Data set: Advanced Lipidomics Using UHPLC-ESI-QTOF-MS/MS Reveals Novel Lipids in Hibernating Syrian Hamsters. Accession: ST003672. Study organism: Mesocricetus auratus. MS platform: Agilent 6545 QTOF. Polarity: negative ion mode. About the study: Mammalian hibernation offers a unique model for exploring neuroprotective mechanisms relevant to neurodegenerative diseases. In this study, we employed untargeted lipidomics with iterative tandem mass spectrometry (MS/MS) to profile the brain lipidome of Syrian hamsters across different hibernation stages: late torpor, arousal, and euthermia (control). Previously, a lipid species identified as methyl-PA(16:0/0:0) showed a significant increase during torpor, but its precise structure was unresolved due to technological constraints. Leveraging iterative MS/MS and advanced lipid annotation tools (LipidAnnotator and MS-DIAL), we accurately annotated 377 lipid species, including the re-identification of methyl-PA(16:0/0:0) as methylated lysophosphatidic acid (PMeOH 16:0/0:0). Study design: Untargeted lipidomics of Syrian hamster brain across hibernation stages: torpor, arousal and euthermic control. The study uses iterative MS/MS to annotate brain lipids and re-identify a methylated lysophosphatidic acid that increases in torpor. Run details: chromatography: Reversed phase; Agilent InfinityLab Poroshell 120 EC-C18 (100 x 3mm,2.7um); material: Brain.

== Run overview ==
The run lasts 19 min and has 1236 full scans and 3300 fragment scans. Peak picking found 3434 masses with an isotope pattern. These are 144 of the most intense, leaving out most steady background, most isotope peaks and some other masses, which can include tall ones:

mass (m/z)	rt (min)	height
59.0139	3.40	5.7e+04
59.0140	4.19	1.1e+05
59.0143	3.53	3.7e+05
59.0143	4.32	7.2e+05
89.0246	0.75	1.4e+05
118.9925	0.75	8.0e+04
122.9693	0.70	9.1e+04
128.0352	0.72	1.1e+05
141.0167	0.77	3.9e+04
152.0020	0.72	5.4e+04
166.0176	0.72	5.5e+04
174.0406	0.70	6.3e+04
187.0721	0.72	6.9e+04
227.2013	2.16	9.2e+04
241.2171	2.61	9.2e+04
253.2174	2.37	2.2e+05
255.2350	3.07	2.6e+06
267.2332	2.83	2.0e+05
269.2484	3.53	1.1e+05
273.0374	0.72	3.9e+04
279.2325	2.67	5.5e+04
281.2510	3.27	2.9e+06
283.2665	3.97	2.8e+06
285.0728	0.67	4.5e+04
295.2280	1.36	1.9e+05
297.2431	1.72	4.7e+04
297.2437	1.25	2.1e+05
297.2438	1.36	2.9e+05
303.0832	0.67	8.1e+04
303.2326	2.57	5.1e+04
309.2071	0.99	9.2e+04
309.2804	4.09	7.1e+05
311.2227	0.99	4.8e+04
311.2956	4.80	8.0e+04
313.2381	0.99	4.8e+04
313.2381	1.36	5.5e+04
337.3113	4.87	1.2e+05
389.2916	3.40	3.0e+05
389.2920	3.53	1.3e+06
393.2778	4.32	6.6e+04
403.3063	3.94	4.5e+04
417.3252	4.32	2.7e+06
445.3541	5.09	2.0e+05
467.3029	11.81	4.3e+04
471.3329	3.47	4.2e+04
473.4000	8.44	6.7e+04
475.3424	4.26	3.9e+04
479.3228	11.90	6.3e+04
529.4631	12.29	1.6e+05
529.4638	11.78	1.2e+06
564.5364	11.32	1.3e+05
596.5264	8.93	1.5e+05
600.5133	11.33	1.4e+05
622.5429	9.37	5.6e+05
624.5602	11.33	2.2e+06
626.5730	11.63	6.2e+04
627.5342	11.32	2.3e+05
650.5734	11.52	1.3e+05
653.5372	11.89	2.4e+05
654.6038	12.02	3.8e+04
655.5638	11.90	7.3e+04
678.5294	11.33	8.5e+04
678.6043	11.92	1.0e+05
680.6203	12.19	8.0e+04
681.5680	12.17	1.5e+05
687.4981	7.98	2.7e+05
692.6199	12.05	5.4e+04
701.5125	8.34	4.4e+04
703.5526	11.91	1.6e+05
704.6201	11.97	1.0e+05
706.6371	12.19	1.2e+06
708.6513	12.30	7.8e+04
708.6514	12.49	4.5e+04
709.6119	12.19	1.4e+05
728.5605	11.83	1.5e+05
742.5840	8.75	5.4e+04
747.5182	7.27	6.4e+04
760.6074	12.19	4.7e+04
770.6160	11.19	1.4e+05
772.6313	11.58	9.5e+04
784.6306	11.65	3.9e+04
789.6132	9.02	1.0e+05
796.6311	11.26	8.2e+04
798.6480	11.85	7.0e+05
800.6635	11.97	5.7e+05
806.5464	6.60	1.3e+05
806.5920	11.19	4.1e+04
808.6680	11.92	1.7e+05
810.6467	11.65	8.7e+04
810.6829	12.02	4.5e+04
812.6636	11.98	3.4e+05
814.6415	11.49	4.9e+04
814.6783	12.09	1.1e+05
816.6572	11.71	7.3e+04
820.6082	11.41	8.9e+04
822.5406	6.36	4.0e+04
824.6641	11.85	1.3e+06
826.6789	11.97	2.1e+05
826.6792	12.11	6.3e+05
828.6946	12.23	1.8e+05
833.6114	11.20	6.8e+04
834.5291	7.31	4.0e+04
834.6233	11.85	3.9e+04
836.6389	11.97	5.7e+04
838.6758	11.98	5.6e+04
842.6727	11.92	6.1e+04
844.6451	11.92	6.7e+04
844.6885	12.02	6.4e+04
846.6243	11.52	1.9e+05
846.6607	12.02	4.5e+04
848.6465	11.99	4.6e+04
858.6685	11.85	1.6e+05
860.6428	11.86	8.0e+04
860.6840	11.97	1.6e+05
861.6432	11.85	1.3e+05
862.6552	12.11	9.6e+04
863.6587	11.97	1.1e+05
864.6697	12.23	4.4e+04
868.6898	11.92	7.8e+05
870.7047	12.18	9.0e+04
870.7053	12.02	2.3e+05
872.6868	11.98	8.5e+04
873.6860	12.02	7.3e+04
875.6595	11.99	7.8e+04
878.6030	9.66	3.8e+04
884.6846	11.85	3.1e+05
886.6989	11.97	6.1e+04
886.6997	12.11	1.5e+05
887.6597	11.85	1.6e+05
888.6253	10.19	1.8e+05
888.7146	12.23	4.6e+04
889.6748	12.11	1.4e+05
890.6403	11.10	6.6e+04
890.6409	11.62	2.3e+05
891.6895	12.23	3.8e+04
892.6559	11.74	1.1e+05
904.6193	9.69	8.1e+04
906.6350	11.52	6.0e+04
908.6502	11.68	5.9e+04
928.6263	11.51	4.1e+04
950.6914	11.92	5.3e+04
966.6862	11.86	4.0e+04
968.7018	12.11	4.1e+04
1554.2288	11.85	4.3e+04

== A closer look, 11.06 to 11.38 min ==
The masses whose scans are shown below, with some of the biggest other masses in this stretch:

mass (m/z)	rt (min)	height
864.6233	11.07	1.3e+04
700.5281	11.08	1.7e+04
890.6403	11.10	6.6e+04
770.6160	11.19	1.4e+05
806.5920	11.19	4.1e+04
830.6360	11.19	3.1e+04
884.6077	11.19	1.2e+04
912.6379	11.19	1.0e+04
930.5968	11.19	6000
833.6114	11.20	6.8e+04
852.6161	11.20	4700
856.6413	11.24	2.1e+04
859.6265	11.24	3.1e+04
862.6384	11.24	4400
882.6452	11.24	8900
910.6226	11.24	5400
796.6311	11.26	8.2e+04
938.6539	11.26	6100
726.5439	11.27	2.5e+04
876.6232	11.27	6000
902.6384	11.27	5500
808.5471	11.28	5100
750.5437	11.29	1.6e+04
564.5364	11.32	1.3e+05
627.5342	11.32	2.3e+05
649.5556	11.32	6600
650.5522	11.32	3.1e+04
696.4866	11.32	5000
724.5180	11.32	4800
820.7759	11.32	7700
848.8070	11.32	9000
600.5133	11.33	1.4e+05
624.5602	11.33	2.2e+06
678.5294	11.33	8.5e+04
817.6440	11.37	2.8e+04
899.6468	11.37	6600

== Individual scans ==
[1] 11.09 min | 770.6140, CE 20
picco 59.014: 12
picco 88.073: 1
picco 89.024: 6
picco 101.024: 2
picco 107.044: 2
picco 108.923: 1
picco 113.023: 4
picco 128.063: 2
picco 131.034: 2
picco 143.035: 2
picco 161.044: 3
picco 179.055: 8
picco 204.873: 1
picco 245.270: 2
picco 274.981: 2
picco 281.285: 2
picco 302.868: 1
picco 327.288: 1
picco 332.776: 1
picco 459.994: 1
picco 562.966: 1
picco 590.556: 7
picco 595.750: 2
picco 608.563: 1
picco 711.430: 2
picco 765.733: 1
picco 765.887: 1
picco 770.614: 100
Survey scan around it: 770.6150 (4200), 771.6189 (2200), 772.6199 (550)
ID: C44H84NO9-; most likely C44H85NO9 as [M-H]-. No structure assigned.
Assigned peaks:
59.014 C2H3O2-
89.024 C3H5O3-
101.024 C4H5O3-
128.063 C10H8-•
143.035 C6H7O4-
161.044 C6H9O5-
179.055 C6H11O6-
281.285 C19H37O-
608.563 C38H74NO4-
770.614 C44H84NO9- (precursor)

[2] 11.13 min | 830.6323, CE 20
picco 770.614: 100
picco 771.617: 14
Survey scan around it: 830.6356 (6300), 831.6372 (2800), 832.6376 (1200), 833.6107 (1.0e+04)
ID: Elutes with scan 1, and together they fit one molecule, C44H85NO9, as [M-H]- there and [M+CH3COO]- here. So this ion is probably C46H88NO11-.
Assigned peaks:
770.614 C44H84NO9- (C2H4O2 lost)

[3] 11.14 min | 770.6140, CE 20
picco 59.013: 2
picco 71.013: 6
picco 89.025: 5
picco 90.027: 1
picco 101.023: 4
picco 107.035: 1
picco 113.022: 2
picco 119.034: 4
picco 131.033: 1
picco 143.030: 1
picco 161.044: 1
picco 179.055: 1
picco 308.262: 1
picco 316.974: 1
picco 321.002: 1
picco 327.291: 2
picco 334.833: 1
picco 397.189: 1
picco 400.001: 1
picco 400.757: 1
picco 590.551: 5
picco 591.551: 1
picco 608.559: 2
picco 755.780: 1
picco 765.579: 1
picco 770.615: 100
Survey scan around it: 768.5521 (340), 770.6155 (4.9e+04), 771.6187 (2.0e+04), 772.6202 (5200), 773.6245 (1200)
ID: C44H84NO9-; most likely C44H85NO9 as [M-H]-. No structure assigned.
Assigned peaks:
59.013 C2H3O2-
71.013 C3H3O2-
89.025 C3H5O3-
101.023 C4H5O3-
107.035 C3H7O4-
119.034 C4H7O4-
161.044 C6H9O5-
179.055 C6H11O6-
327.291 C20H39O3-
590.551 C38H72NO3-
591.551 C42H71O-
608.559 C38H74NO4-
770.615 C44H84NO9- (precursor)

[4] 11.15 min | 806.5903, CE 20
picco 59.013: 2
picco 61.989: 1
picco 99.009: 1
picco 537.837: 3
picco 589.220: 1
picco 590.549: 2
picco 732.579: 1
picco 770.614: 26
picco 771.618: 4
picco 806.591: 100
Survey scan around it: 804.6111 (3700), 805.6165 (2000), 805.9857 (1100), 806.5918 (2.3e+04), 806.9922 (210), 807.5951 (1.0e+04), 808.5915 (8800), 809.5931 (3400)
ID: Comes out with scan 1, and together they fit one molecule, C44H85NO9, as [M-H]- there and [M+Cl]- here. Lipid HexCer 38:1;O3 (C44H85NO9, [M+Cl]-); chains and positions are not fixed. This ion alone may not settle the call.
Assigned peaks:
59.013 C2H3O2-
99.009 C4H3O3-
590.549 C38H72NO3-
770.614 C44H84NO9- (HCl lost)
806.591 C44H85ClNO9- (precursor)

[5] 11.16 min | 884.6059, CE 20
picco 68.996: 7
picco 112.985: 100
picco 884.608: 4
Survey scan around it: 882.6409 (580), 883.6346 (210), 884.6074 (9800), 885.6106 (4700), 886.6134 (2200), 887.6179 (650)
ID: Appears at about the same time as scan 4, and together they fit one molecule, C44H85NO9, as [M+Cl]- there and [M+CF3COO]- here. Lipid HexCer 38:1;O3 (C44H85NO9, [M+CF3COO]-); chains and positions are not fixed. This ion alone may not settle the call.
Assigned peaks:
68.996 CF3-
112.985 C2F3O2-
884.608 C46H85F3NO11- (precursor)

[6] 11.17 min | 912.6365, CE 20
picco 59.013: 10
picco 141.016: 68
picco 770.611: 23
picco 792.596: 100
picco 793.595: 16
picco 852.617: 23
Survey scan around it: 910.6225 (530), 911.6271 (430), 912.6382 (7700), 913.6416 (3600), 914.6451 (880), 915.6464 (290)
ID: Losses from the precursor: C2H4O2 to 852.617. Small ions: 59.013 C2H3O2-. No confident formula. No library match.

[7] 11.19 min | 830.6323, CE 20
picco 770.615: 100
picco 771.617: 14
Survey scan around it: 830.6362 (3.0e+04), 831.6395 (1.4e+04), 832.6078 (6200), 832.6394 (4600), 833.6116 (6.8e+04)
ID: Elutes with scan 4, and the two masses fit one molecule, C44H85NO9, as [M+Cl]- there and [M+CH3COO]- here. The ion is then C46H88NO11-.
Assigned peaks:
770.615 C44H84NO9- (C2H4O2 lost)

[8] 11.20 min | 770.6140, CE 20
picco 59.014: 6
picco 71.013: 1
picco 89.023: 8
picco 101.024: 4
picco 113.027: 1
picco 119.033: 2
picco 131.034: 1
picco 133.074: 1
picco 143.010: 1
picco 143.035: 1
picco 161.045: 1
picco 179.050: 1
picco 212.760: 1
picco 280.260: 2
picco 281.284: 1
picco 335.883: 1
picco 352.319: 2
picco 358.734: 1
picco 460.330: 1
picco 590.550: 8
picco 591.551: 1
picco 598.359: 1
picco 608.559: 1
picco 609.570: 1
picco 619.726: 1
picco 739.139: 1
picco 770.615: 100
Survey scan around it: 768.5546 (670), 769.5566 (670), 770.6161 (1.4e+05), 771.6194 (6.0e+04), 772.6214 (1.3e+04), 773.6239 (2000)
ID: Comes out with scan 4, and the two masses fit one molecule, C44H85NO9, as [M+Cl]- there and [M-H]- here. The ion is then C44H84NO9-.
Assigned peaks:
59.014 C2H3O2-
101.024 C4H5O3-
131.034 C5H7O4-
143.035 C6H7O4-
161.045 C6H9O5-
179.050 C13H7O-
281.284 C19H37O-
590.550 C38H72NO3-
608.559 C38H74NO4-
770.615 C44H84NO9- (precursor)

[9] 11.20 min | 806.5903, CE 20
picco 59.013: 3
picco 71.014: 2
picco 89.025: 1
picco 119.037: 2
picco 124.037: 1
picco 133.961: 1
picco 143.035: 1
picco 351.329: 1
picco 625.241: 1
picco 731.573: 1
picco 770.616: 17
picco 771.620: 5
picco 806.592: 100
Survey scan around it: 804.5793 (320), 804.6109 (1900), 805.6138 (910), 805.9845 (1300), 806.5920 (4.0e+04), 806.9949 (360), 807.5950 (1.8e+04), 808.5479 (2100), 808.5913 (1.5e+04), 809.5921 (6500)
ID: Comes out with scan 1, and the two masses fit one molecule, C44H85NO9, as [M-H]- there and [M+Cl]- here. Likely the lipid HexCer 38:1;O3 (C44H85NO9, [M+Cl]-). This ion alone may not settle the call.
Assigned peaks:
59.013 C2H3O2-
71.014 C3H3O2-
89.025 C3H5O3-
119.037 C7H5NO-•
143.035 C6H7O4-
770.616 C44H84NO9- (HCl lost)
806.592 C44H85ClNO9- (precursor)

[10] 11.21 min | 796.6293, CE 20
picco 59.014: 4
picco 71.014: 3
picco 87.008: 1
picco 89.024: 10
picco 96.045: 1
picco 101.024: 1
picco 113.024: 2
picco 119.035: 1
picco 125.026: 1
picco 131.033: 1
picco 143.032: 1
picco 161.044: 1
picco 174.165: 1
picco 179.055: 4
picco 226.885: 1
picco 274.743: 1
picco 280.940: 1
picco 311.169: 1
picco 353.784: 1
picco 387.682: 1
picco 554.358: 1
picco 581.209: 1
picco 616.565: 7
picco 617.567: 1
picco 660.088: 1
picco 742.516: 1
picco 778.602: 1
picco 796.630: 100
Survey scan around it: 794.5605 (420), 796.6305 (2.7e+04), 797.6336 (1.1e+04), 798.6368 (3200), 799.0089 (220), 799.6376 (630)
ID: Ion formula C46H86NO9-; adduct and structure open.
Assigned peaks:
59.014 C2H3O2-
71.014 C3H3O2-
87.008 C3H3O3-
89.024 C3H5O3-
96.045 C5H6NO-
101.024 C4H5O3-
113.024 C5H5O3-
119.035 C4H7O4-
179.055 C6H11O6-
311.169 C13H27O8-
616.565 C40H74NO3-
796.630 C46H86NO9- (precursor)

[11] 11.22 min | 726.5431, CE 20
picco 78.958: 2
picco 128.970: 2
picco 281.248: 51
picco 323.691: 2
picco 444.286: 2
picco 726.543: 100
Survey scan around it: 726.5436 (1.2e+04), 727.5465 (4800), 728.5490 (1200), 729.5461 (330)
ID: Ion formula C41H77NO7P-; adduct and structure open.
Assigned peaks:
78.958 O3P-
281.248 C18H33O2-
444.286 C23H43NO5P-
726.543 C41H77NO7P- (precursor)

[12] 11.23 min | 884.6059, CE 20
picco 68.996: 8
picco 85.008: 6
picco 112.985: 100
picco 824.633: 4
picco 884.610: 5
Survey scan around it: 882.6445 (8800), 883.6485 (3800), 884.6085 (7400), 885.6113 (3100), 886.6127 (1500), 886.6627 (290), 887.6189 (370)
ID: Elutes with scan 4, and the two masses fit one molecule, C44H85NO9, as [M+Cl]- there and [M+CF3COO]- here. Lipid HexCer 38:1;O3 (C44H85NO9, [M+CF3COO]-); chains and positions are not fixed. This ion alone may not settle the call.
Assigned peaks:
68.996 CF3-
112.985 C2F3O2-
884.610 C46H85F3NO11- (precursor)

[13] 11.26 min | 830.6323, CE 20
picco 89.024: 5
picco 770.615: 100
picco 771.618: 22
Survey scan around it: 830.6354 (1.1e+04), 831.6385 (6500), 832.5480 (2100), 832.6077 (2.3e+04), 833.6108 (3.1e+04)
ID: Appears at about the same time as scan 4, and together they fit one molecule, C44H85NO9, as [M+Cl]- there and [M+CH3COO]- here. The ion is then C46H88NO11-.
Assigned peaks:
89.024 C3H5O3-
770.615 C44H84NO9- (C2H4O2 lost)

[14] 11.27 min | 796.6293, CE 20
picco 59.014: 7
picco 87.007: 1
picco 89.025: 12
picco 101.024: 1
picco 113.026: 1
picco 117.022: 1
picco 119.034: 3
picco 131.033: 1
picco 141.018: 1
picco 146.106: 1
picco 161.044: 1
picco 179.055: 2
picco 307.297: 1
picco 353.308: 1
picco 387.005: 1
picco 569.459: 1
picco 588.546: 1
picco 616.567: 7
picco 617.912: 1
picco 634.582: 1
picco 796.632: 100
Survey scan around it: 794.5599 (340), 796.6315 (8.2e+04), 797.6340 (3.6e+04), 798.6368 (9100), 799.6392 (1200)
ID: Likely the lipid HexCer 40:2;O3 (C46H87NO9, [M-H]-).
Assigned peaks:
59.014 C2H3O2-
89.025 C3H5O3-
101.024 C4H5O3-
119.034 C4H7O4-
161.044 C6H9O5-
179.055 C6H11O6-
616.567 C40H74NO3-
796.632 C46H86NO9- (precursor)

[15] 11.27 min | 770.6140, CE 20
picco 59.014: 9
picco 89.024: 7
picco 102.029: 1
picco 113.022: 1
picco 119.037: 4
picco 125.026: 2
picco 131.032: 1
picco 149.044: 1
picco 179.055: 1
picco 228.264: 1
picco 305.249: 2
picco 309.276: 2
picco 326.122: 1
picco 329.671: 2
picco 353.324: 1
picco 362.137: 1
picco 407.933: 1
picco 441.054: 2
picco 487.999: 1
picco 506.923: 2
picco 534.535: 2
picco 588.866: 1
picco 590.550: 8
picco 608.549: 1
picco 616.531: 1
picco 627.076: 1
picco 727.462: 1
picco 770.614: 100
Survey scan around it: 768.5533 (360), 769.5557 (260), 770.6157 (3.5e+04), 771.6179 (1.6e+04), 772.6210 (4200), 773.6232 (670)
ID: Comes out with scan 4, and together they fit one molecule, C44H85NO9, as [M+Cl]- there and [M-H]- here. So this ion is probably C44H84NO9-.
Assigned peaks:
59.014 C2H3O2-
89.024 C3H5O3-
119.037 C7H5NO-•
179.055 C6H11O6-
305.249 C20H33O2-
590.550 C38H72NO3-
770.614 C44H84NO9- (precursor)

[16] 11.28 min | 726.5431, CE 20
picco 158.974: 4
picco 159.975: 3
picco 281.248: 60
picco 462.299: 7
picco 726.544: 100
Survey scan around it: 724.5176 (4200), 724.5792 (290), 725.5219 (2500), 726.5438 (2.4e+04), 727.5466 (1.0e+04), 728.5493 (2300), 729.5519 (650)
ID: Ion formula C41H77NO7P-; adduct and structure open.
Assigned peaks:
281.248 C18H33O2-
462.299 C23H45NO6P-
726.544 C41H77NO7P- (precursor)

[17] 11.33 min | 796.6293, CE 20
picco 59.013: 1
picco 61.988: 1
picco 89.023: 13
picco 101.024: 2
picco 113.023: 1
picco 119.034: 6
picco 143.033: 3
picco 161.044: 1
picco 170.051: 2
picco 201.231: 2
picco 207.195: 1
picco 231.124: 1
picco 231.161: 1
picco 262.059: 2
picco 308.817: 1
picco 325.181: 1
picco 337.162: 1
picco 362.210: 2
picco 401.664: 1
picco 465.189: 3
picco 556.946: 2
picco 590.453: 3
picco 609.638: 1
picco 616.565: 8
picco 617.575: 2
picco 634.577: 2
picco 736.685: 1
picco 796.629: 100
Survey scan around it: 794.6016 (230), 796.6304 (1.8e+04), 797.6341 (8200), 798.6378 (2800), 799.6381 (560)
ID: Tentative composition C46H86NO9-.

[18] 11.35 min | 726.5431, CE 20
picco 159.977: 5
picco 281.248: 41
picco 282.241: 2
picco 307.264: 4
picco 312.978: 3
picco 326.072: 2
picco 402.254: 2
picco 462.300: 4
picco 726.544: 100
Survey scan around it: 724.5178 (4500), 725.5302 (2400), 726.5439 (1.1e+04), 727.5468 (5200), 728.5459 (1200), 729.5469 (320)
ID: Ion formula C41H77NO7P-; adduct and structure open. Likely class: Glycerophospholipids.
Assigned peaks:
281.248 C18H33O2-
307.264 C20H35O2-
726.544 C41H77NO7P- (precursor)

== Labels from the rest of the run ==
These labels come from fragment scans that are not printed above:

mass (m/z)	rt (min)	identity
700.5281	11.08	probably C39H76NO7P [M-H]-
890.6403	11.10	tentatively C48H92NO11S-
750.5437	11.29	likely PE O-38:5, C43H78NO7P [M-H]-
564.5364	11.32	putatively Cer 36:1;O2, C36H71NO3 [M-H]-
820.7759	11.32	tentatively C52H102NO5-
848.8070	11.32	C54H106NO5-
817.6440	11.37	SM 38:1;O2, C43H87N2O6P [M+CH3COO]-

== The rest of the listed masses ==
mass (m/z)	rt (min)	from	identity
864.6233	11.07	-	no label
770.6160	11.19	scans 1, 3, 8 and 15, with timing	probably [M-H]- of the molecule that gives 806.5920 (likely HexCer 38:1;O3)
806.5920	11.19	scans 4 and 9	likely HexCer 38:1;O3, C44H85NO9 [M+Cl]-
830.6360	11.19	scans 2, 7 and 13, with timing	probably [M+CH3COO]- of the molecule that gives 806.5920 (likely HexCer 38:1;O3)
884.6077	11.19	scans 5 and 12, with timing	probably [M+CF3COO]- of the molecule that gives 806.5920 (likely HexCer 38:1;O3)
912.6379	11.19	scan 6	no label
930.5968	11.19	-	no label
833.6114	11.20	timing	probably [M+NO3]- of the molecule that gives 806.5920 (likely HexCer 38:1;O3)
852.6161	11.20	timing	probably [M-H+CH3COONa]- of the molecule that gives 806.5920 (likely HexCer 38:1;O3)
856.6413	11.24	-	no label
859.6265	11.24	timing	probably [M+NO3]- of the molecule that gives 796.6311 (likely HexCer 40:2;O3)
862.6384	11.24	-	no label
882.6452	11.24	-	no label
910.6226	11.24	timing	probably [M+CF3COO]- of the molecule that gives 796.6311 (likely HexCer 40:2;O3)
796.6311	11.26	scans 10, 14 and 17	likely HexCer 40:2;O3, C46H87NO9 [M-H]-
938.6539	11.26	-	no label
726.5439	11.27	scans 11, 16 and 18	C41H77NO7P-
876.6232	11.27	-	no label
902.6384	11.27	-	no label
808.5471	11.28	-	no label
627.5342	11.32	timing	probably [M+NO3]- of the molecule that gives 564.5364 (putatively Cer 36:1;O2)
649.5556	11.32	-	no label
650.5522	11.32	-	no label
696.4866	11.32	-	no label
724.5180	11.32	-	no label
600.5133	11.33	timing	probably [M+Cl]- of the molecule that gives 564.5364 (putatively Cer 36:1;O2)
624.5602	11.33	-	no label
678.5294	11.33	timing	probably [M+CF3COO]- of the molecule that gives 564.5364 (putatively Cer 36:1;O2)
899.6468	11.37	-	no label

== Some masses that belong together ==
- At 11.19 min, 6 masses probably come from one molecule, likely HexCer 38:1;O3 (C44H85NO9): 806.5920 [M+Cl]-, 770.6160 [M-H]-, 830.6360 [M+CH3COO]-, 833.6114 [M+NO3]-, 852.6161 [M-H+CH3COONa]- and 884.6077 [M+CF3COO]-.
- At 11.26 min, 3 masses probably come from one molecule, likely HexCer 40:2;O3 (C46H87NO9): 796.6311 [M-H]-, 859.6265 [M+NO3]- and 910.6226 [M+CF3COO]-.
- At 11.32 min, 4 masses probably come from one molecule, putatively Cer 36:1;O2 (C36H71NO3): 564.5364 [M-H]-, 600.5133 [M+Cl]-, 627.5342 [M+NO3]- and 678.5294 [M+CF3COO]-.